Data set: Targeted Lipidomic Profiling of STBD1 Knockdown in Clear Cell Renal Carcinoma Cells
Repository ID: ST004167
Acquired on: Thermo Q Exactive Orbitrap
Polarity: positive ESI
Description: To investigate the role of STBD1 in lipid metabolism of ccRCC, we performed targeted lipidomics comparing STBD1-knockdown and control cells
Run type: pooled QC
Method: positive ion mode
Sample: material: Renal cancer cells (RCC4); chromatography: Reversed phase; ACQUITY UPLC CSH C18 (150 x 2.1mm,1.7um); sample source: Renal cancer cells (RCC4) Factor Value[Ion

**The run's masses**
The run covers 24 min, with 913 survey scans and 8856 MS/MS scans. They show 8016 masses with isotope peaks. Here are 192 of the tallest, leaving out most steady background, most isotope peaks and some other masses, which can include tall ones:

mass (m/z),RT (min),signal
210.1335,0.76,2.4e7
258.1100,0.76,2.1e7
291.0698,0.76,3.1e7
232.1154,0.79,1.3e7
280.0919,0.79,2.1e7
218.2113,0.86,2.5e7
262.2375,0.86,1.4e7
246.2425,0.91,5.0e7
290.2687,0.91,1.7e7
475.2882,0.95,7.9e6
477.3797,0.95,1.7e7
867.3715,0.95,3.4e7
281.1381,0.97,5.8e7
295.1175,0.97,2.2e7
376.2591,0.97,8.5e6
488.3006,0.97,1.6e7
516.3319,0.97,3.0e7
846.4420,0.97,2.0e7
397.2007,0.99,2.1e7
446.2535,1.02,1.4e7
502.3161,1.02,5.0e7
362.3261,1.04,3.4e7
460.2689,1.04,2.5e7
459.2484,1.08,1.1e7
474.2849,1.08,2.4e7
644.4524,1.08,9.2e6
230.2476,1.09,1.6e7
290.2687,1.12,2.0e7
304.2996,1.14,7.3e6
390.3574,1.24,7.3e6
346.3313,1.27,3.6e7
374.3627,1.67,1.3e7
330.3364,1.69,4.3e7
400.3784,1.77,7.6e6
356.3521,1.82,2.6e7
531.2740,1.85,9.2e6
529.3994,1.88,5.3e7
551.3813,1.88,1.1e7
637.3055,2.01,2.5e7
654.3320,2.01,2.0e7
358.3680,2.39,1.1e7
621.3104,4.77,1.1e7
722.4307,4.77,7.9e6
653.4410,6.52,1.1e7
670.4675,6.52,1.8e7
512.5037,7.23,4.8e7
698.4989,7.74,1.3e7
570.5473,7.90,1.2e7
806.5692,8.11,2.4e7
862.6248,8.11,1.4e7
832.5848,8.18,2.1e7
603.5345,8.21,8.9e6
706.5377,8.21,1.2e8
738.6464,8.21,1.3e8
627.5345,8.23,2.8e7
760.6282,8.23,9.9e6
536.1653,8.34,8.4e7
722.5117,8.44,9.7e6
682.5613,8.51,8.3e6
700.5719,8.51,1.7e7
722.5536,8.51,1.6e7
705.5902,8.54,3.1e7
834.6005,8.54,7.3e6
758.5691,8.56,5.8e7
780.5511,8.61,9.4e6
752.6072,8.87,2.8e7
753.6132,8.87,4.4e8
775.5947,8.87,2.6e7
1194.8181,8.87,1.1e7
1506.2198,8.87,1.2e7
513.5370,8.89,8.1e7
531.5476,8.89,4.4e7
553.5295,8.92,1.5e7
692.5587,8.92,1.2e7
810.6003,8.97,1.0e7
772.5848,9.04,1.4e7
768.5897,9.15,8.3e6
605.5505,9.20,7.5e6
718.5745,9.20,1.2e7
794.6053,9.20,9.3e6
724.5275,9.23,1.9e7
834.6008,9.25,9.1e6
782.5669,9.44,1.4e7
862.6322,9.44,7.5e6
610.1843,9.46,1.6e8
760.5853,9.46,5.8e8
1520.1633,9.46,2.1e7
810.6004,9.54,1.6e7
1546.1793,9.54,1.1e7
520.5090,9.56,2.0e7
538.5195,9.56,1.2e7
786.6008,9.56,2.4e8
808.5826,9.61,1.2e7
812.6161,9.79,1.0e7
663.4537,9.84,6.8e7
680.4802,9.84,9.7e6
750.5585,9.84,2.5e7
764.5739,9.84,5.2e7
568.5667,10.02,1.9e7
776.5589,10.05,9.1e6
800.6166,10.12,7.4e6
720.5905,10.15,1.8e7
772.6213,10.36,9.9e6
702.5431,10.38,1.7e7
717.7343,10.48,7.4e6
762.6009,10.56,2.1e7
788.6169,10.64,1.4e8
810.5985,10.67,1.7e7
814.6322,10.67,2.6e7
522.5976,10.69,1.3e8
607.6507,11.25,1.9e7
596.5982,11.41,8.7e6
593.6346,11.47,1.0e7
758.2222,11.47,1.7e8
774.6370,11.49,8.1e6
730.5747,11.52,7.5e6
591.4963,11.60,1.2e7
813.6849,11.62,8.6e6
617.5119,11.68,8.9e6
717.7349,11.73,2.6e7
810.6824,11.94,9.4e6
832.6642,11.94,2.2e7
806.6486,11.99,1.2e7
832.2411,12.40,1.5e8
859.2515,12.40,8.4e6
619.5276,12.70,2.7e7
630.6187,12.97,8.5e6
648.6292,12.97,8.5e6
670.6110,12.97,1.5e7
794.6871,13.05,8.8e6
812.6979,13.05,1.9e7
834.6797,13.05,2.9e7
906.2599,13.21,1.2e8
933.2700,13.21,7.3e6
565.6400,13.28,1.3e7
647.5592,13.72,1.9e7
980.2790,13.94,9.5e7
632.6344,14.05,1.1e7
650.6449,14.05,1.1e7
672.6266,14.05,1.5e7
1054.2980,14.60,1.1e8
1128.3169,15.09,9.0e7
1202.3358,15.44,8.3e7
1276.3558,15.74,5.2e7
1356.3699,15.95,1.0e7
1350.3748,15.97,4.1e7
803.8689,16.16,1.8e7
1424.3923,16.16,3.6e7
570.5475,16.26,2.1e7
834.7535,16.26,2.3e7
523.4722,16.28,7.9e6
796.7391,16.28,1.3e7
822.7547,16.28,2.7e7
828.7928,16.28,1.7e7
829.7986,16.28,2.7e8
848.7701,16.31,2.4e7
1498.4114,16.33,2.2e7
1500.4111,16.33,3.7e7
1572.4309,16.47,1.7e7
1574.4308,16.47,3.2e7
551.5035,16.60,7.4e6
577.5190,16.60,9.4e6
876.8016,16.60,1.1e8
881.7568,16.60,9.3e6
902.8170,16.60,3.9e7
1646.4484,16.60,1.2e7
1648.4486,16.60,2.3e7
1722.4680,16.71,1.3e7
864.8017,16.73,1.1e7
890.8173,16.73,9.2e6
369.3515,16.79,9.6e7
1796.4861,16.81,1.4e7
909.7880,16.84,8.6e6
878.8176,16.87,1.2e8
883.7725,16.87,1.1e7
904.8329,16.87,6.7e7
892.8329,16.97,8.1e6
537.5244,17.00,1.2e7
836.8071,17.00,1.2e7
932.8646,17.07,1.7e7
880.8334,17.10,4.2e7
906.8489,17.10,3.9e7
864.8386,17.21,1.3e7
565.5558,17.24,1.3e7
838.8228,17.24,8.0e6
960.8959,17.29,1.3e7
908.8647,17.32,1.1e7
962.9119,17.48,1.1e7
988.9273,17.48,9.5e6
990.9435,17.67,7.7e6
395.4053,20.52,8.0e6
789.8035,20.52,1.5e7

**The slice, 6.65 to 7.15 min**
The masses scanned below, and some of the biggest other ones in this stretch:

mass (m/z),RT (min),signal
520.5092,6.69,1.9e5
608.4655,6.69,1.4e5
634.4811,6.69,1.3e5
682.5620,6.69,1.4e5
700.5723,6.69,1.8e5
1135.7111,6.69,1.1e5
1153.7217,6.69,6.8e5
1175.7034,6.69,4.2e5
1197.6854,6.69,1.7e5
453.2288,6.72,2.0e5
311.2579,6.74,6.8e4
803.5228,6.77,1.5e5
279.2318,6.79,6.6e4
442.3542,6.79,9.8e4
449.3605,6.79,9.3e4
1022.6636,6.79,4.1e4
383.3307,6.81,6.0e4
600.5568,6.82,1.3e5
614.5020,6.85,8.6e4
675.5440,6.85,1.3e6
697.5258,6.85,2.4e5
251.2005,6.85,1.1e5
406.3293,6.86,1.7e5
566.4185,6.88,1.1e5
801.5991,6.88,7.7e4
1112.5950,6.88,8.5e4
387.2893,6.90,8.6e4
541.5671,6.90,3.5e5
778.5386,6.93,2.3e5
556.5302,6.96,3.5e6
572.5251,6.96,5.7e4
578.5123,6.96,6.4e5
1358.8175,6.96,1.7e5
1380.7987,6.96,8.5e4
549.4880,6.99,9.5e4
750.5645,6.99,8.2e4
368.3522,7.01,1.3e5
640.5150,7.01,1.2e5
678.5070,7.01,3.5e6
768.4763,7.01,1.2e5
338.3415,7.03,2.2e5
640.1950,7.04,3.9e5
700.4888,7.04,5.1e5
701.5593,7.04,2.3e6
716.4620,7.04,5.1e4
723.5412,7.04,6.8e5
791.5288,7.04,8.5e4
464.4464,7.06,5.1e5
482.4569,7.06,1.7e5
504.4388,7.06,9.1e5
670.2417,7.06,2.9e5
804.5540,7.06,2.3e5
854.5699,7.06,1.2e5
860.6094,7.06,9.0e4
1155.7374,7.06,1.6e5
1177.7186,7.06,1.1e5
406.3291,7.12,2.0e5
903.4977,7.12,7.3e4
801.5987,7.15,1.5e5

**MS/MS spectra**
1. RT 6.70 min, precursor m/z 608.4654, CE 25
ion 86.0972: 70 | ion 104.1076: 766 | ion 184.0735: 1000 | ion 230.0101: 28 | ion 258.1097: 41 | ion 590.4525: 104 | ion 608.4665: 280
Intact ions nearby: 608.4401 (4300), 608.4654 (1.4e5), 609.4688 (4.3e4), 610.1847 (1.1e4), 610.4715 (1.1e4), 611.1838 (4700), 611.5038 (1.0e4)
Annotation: [M+H]+ of LPC 24:0, C32H66NO7P (rule-based lipid annotation). Branching and the place of the chain on the backbone are not determined.
Peak assignments:
608.4665 = C32H67NO7P+ (precursor)
184.0735 = C5H15NO4P+
104.1076 = C5H14NO+
86.0972 = C5H12N+

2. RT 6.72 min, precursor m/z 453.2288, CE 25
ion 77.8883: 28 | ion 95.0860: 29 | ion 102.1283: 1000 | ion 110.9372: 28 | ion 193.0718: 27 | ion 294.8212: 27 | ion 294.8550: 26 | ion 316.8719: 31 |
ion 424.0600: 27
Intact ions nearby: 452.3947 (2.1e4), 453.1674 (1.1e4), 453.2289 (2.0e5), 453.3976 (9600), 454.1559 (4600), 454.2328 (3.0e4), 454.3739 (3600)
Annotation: Fragments with one fitting formula: 102.1283 C6H16N+. Tentative formulas, best first: C28H29N4O2+ 0.28.

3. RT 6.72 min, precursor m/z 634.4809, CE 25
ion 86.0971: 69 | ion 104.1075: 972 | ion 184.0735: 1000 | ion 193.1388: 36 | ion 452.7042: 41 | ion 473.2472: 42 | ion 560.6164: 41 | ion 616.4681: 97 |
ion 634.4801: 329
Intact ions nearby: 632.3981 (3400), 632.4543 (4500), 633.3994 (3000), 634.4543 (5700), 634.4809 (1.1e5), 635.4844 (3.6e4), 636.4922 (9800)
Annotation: Likely formula C34H68NO7P ([M+H]+, ion C34H69NO7P+). (p = 1.00). Class: Glycerophospholipids.
Peak assignments:
634.4801 = C34H69NO7P+ (precursor)
184.0735 = C5H15NO4P+
104.1075 = C5H14NO+
86.0971 = C5H12N+

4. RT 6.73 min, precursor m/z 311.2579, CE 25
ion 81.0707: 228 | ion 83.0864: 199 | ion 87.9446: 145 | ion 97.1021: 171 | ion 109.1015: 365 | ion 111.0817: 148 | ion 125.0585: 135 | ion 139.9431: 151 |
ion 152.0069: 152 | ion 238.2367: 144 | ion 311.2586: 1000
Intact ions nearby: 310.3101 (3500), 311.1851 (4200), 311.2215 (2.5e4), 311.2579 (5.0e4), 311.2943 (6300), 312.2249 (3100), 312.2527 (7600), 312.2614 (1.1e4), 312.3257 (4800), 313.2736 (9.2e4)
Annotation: Likely formula C19H34O3 ([M+H]+, ion C19H35O3+). (p = 0.70).
Peak assignments:
311.2586 = C19H35O3+ (precursor)
111.0817 = C7H11O+
109.1015 = C8H13+
97.1021 = C7H13+
83.0864 = C6H11+
81.0707 = C6H9+
Structure candidates for C19H34O3 [M+H]+, most likely first:
S-Methoprene, COC(C)(C)CCCC(C)CC=CC(C)=CC(=O)OC(C)C 0.49
C=CC(C)CCC1CCCC2(CCC(C)C(CCCO)O2)O1 0.04
Annulofuranone, CCCCCCCCCCCCC1(C)OC(CCO)=CC1=O 0.03
something else 0.44

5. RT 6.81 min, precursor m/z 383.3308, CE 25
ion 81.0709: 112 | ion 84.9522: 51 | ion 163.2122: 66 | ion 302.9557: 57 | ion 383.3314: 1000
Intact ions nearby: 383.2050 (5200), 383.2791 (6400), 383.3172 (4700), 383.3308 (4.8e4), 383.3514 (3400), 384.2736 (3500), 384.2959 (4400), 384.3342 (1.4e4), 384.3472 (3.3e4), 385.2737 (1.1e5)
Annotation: Best ion formula, uncertain: C27H43O+.

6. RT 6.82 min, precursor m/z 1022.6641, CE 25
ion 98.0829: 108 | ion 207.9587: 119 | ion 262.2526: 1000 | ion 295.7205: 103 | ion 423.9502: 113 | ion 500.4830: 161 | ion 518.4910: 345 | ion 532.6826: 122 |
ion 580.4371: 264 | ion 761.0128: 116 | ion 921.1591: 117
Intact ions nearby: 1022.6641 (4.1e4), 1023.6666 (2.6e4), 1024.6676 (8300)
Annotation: Composition C52H96NO18+; not identified further. This scan alone may not settle the call.

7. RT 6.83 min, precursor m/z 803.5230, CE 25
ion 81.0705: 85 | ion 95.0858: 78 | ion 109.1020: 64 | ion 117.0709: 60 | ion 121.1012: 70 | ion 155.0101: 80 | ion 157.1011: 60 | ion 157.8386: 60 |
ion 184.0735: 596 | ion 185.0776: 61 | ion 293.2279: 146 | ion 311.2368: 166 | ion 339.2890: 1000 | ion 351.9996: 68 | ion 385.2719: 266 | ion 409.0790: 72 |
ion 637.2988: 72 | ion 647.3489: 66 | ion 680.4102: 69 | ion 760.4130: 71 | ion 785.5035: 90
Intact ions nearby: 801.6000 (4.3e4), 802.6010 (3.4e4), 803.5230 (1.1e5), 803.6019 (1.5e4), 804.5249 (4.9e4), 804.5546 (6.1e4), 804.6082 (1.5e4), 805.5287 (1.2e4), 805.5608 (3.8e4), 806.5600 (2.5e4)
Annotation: Fragments with one fitting formula: 121.1012 C9H13+, 117.0709 C9H9+, 109.1020 C8H13+, 95.0858 C7H11+, 81.0705 C6H9+.

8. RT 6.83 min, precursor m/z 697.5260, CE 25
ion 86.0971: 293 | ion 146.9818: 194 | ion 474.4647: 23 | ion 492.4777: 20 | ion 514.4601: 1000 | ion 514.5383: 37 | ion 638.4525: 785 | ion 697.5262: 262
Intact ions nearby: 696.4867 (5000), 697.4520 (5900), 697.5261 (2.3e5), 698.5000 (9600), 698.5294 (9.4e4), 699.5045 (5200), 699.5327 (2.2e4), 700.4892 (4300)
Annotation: [M+Na]+ of SM 32:1;O2, C37H75N2O6P. (p = 0.96).
Peak assignments:
697.5262 = C37H75N2NaO6P+ (precursor)
514.4601 = C32H61NNaO2+
146.9818 = C2H5NaO4P+
86.0971 = C5H12N+

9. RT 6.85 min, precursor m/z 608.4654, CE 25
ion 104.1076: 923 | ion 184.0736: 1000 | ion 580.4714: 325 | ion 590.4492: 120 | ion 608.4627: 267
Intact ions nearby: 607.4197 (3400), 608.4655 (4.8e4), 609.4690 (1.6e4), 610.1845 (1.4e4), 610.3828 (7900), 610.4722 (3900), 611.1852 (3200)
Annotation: Likely the lipid LPC 24:0 (C32H66NO7P, [M+H]+). (p = 0.89).
Peak assignments:
608.4627 = C32H67NO7P+ (precursor)
580.4714 = C31H67NO6P+
184.0736 = C5H15NO4P+
104.1076 = C5H14NO+

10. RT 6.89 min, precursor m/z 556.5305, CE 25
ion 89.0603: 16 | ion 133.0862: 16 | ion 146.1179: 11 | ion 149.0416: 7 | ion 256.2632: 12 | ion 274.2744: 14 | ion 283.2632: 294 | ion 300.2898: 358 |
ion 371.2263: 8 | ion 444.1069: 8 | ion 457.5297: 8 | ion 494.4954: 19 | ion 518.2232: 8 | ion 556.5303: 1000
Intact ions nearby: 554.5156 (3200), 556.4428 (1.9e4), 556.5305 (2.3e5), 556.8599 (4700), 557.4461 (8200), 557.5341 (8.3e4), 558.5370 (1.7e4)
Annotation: Best ion formula, uncertain: C34H70NO4+.

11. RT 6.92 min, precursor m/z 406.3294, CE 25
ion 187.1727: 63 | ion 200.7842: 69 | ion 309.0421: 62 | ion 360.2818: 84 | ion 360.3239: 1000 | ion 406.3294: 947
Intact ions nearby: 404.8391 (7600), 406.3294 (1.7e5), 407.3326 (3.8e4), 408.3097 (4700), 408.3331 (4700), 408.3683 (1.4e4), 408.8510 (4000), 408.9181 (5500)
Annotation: Best ion formula, uncertain: C23H45NNaO3+.

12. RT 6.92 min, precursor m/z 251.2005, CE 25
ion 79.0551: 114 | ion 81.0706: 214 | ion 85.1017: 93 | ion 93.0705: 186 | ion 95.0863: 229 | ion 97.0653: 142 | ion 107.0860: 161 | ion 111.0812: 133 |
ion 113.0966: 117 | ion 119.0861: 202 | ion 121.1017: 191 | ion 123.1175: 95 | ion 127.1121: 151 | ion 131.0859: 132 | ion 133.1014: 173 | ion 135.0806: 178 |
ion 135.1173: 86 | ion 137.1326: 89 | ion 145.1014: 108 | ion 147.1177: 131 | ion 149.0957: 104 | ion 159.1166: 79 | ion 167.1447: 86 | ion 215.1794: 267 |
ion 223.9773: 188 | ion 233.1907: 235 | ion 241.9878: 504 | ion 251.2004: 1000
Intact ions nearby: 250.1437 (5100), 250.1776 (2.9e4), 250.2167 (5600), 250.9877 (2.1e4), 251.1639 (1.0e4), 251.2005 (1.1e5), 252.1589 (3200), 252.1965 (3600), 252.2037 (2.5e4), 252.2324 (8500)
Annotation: Composition C16H27O2+; not identified further. (p = 0.91).
Peak assignments:
251.2004 = C16H27O2+ (precursor)
233.1907 = C16H25O+
215.1794 = C16H23+
167.1447 = C11H19O+
147.1177 = C11H15+
137.1326 = C10H17+
135.1173 = C10H15+
135.0806 = C9H11O+
133.1014 = C10H13+
131.0859 = C10H11+
127.1121 = C8H15O+
123.1175 = C9H15+
121.1017 = C9H13+
119.0861 = C9H11+
113.0966 = C7H13O+
111.0812 = C7H11O+
107.0860 = C8H11+
97.0653 = C6H9O+
95.0863 = C7H11+
93.0705 = C7H9+
85.1017 = C6H13+
81.0706 = C6H9+
79.0551 = C6H7+

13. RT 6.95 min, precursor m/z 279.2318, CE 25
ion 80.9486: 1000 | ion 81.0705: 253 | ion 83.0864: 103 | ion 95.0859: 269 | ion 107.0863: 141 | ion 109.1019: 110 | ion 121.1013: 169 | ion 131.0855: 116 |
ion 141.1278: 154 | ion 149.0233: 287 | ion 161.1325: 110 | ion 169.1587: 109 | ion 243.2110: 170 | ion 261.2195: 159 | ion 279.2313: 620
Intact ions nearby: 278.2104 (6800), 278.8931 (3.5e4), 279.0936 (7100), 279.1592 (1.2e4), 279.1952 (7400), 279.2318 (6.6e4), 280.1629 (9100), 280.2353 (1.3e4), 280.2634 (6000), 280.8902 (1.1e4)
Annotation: Fragments with one fitting formula: 141.1278 C9H17O+, 121.1013 C9H13+, 109.1019 C8H13+, 107.0863 C8H11+, 95.0859 C7H11+, 83.0864 C6H11+, 81.0705 C6H9+. The spectrum may be mixed.

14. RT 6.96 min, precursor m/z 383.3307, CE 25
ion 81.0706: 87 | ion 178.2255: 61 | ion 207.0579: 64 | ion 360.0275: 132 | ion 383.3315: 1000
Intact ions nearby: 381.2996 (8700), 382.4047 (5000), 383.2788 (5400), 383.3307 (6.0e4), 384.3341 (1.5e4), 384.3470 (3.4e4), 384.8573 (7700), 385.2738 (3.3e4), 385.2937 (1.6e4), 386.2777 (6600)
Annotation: Best ion formula, uncertain: C27H43O+. This scan alone may not settle the call.

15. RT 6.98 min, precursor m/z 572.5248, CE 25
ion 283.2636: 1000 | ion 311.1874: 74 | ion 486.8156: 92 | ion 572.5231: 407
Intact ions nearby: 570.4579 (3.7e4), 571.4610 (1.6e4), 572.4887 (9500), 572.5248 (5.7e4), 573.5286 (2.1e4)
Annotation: Composition C34H70NO5+; not identified further. (p = 0.95).
Peak assignments:
572.5231 = C34H70NO5+ (precursor)
283.2636 = C18H35O2+

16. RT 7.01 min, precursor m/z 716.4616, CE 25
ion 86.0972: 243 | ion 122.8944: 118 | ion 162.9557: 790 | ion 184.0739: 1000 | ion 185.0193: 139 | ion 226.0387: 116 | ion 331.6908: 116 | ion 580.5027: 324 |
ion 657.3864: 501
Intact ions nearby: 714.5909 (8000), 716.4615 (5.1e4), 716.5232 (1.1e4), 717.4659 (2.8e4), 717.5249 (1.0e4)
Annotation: Tentatively the lipid PC 28:0 (C36H72NO8P, [M+K]+). (p = 0.60).
Peak assignments:
162.9557 = C2H5KO4P+
86.0972 = C5H12N+

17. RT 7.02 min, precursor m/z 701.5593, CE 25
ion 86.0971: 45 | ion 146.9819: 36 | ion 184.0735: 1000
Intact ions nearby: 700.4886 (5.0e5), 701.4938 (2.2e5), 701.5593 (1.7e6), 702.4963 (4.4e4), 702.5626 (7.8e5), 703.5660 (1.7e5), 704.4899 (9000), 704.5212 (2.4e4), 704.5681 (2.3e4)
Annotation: Likely formula C39H77N2O6P ([M+H]+, ion C39H78N2O6P+). (p = 1.00).
Peak assignments:
184.0735 = C5H15NO4P+
86.0971 = C5H12N+

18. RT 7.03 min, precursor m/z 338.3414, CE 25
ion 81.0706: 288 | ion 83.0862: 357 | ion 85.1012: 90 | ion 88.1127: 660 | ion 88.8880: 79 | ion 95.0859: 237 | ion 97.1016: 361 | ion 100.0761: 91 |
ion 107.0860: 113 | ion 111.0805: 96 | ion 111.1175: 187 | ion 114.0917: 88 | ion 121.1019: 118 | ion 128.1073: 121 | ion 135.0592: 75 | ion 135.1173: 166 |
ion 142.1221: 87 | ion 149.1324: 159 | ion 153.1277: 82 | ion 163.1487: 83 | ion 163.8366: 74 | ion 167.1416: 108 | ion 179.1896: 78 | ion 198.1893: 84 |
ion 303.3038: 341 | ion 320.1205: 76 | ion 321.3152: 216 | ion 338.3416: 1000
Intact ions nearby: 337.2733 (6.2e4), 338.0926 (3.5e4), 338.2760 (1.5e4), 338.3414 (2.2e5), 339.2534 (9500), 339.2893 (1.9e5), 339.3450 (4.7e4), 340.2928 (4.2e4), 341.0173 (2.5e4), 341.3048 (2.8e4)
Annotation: Likely formula C22H43NO ([M+H]+, ion C22H44NO+). (p = 0.91).
Peak assignments:
338.3416 = C22H44NO+ (precursor)
163.1487 = C12H19+
153.1277 = C10H17O+
149.1324 = C11H17+
135.1173 = C10H15+
128.1073 = C7H14NO+
121.1019 = C9H13+
114.0917 = C6H12NO+
111.1175 = C8H15+
111.0805 = C7H11O+
107.0860 = C8H11+
100.0761 = C5H10NO+
97.1016 = C7H13+
95.0859 = C7H11+
88.1127 = C5H14N+
85.1012 = C6H13+
83.0862 = C6H11+
81.0706 = C6H9+

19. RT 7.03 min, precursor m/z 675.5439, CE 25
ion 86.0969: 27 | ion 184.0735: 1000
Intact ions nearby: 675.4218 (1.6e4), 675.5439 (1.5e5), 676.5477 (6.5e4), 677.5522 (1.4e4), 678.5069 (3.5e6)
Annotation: Comes out with scan 8, and together they fit one molecule, C37H75N2O6P, as [M+Na]+ there and [M+H]+ here. Likely the lipid SM 32:1;O2 (C37H75N2O6P, [M+H]+). (p = 0.90).
Peak assignments:
184.0735 = C5H15NO4P+

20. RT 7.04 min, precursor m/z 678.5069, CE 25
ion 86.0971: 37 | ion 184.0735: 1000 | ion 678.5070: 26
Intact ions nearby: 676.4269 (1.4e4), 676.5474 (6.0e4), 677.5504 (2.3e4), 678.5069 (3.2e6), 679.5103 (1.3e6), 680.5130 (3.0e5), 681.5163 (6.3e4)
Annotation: Appears at about the same time as scan 16, and together they fit one molecule, C36H72NO8P, as [M+K]+ there and [M+H]+ here. That would make the ion C36H73NO8P+.
Peak assignments:
678.5070 = C36H73NO8P+ (precursor)
184.0735 = C5H15NO4P+

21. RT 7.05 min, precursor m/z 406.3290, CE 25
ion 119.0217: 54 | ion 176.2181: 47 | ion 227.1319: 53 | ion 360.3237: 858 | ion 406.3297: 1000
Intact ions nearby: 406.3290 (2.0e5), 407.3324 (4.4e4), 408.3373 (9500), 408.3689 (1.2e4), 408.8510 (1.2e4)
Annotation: Best ion formula, uncertain: C23H45NNaO3+.

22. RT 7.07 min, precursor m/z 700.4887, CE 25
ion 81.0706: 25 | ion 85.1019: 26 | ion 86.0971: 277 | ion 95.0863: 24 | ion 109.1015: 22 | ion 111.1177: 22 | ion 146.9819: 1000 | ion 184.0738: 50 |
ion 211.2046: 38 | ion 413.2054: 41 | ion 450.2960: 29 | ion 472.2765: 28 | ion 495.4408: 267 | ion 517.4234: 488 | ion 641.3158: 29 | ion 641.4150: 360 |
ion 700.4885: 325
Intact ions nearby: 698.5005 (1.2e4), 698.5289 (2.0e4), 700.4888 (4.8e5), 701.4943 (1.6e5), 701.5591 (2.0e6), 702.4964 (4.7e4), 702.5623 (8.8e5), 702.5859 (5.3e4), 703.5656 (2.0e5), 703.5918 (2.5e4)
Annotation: Appears at about the same time as scan 16, and the two masses fit one molecule, C36H72NO8P, as [M+K]+ there and [M+Na]+ here. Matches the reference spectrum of PC 28:0: C36H72NO8P, ion [M+Na]+.
Peak assignments:
700.4885 = C36H72NNaO8P+ (precursor)
517.4234 = C31H58NaO4+
495.4408 = C29H60NaO4+
146.9819 = C2H5NaO4P+
86.0971 = C5H12N+

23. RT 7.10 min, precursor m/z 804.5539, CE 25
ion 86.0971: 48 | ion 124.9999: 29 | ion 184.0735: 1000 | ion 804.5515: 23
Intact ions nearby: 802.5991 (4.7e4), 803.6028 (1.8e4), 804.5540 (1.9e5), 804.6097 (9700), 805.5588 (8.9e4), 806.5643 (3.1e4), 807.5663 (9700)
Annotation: Likely formula C46H78NO8P ([M+H]+, ion C46H79NO8P+). (p = 0.98).
Peak assignments:
804.5515 = C46H79NO8P+ (precursor)
184.0735 = C5H15NO4P+
86.0971 = C5H12N+

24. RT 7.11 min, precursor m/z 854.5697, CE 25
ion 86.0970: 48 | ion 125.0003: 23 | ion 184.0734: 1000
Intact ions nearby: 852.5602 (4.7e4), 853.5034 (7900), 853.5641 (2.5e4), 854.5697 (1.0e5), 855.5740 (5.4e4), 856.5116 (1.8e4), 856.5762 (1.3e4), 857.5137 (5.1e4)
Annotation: PC 42:10, C50H80NO8P, [M+H]+; phosphatidylcholine by its class-specific fragments.
Peak assignments:
184.0734 = C5H15NO4P+
86.0970 = C5H12N+

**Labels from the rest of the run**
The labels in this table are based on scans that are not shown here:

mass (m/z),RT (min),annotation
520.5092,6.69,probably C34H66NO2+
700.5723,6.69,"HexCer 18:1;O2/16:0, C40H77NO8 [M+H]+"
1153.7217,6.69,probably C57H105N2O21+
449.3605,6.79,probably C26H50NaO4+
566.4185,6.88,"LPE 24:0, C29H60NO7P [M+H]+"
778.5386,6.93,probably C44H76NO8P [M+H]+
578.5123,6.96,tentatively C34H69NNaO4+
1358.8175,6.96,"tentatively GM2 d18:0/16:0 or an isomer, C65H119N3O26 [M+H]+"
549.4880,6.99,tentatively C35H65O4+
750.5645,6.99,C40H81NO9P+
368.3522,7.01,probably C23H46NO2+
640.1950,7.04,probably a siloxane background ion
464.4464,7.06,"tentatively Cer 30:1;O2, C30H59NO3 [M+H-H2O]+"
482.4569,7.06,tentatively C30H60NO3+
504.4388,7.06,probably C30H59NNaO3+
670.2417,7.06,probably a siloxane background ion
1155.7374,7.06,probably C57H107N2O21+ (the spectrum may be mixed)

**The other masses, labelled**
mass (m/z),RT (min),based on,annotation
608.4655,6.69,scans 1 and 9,"LPC 24:0, C32H66NO7P [M+H]+"
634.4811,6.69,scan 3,probably C34H68NO7P [M+H]+
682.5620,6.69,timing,probably [M+H-H2O]+ of the molecule that gives 700.5723 (HexCer 18:1;O2/16:0)
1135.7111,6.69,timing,probably [M+H-H2O]+ of the molecule that gives 1153.7217 (C57H104N2O21)
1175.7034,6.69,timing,probably [M+Na]+ of the molecule that gives 1153.7217 (C57H104N2O21)
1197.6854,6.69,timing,probably [M+2Na-H]+ of the molecule that gives 1153.7217 (C57H104N2O21)
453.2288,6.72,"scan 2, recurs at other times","unassigned (perhaps background, or a peak's tail)"
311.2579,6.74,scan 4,probably C19H34O3 [M+H]+
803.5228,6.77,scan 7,unassigned
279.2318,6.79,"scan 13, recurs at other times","unassigned (perhaps background, or a peak's tail)"
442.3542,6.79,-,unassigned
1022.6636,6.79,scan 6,probably C52H96NO18+
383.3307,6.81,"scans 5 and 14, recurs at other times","tentatively C27H43O+ (perhaps background, or a peak's tail)"
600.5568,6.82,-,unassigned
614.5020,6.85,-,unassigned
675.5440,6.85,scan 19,"likely SM 32:1;O2, C37H75N2O6P [M+H]+"
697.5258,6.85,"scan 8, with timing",probably [M+Na]+ of the molecule that gives 675.5440 (likely SM 32:1;O2)
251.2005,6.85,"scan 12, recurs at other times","C16H27O2+ (perhaps background, or a peak's tail)"
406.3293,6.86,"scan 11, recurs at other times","tentatively C23H45NNaO3+ (perhaps background, or a peak's tail)"
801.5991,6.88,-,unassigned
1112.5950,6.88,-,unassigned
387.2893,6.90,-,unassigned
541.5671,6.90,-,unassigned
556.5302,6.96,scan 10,tentatively C34H70NO4+
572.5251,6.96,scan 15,C34H70NO5+
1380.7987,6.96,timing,probably [M+Na]+ of the molecule that gives 1358.8175 (tentatively GM2 d18:0/16:0 or an isomer)
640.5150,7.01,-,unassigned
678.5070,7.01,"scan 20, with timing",probably [M+H]+ of the molecule that gives 700.4888 (putatively PC 28:0)
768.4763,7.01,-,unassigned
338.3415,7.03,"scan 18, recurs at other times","probably C22H43NO [M+H]+ (perhaps background, or a peak's tail)"
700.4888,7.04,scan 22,"putatively PC 28:0, C36H72NO8P [M+Na]+"
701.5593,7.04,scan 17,probably C39H77N2O6P [M+H]+
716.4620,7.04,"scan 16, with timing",probably [M+K]+ of the molecule that gives 700.4888 (putatively PC 28:0)
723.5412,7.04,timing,probably [M+Na]+ of the molecule that gives 701.5593 (C39H77N2O6P)
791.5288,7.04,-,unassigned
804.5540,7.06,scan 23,probably C46H78NO8P [M+H]+
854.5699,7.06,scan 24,"PC 42:10, C50H80NO8P [M+H]+"
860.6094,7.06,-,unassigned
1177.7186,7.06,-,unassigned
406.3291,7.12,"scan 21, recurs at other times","tentatively C23H45NNaO3+ (perhaps background, or a peak's tail)"
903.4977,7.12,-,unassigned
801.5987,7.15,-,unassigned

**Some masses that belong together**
- At 6.69 min, 2 masses probably come from one molecule, HexCer 18:1;O2/16:0 (C40H77NO8): 700.5723 [M+H]+ and 682.5620 [M+H-H2O]+.
- At 6.69 min, 4 masses probably come from one molecule, C57H104N2O21: 1153.7217 [M+H]+, 1175.7034 [M+Na]+, 1135.7111 [M+H-H2O]+ and 1197.6854 [M+2Na-H]+.
- At 6.85 min, 2 masses probably come from one molecule, likely SM 32:1;O2 (C37H75N2O6P): 675.5440 [M+H]+ and 697.5258 [M+Na]+.
- At 6.96 min, 2 masses probably come from one molecule, tentatively GM2 d18:0/16:0 or an isomer (C65H119N3O26): 1358.8175 [M+H]+ and 1380.7987 [M+Na]+.
- At 7.04 min, 3 masses probably come from one molecule, putatively PC 28:0 (C36H72NO8P): 700.4888 [M+Na]+, 678.5070 [M+H]+ and 716.4620 [M+K]+.
- At 7.04 min, 2 masses probably come from one molecule, C39H77N2O6P: 701.5593 [M+H]+ and 723.5412 [M+Na]+.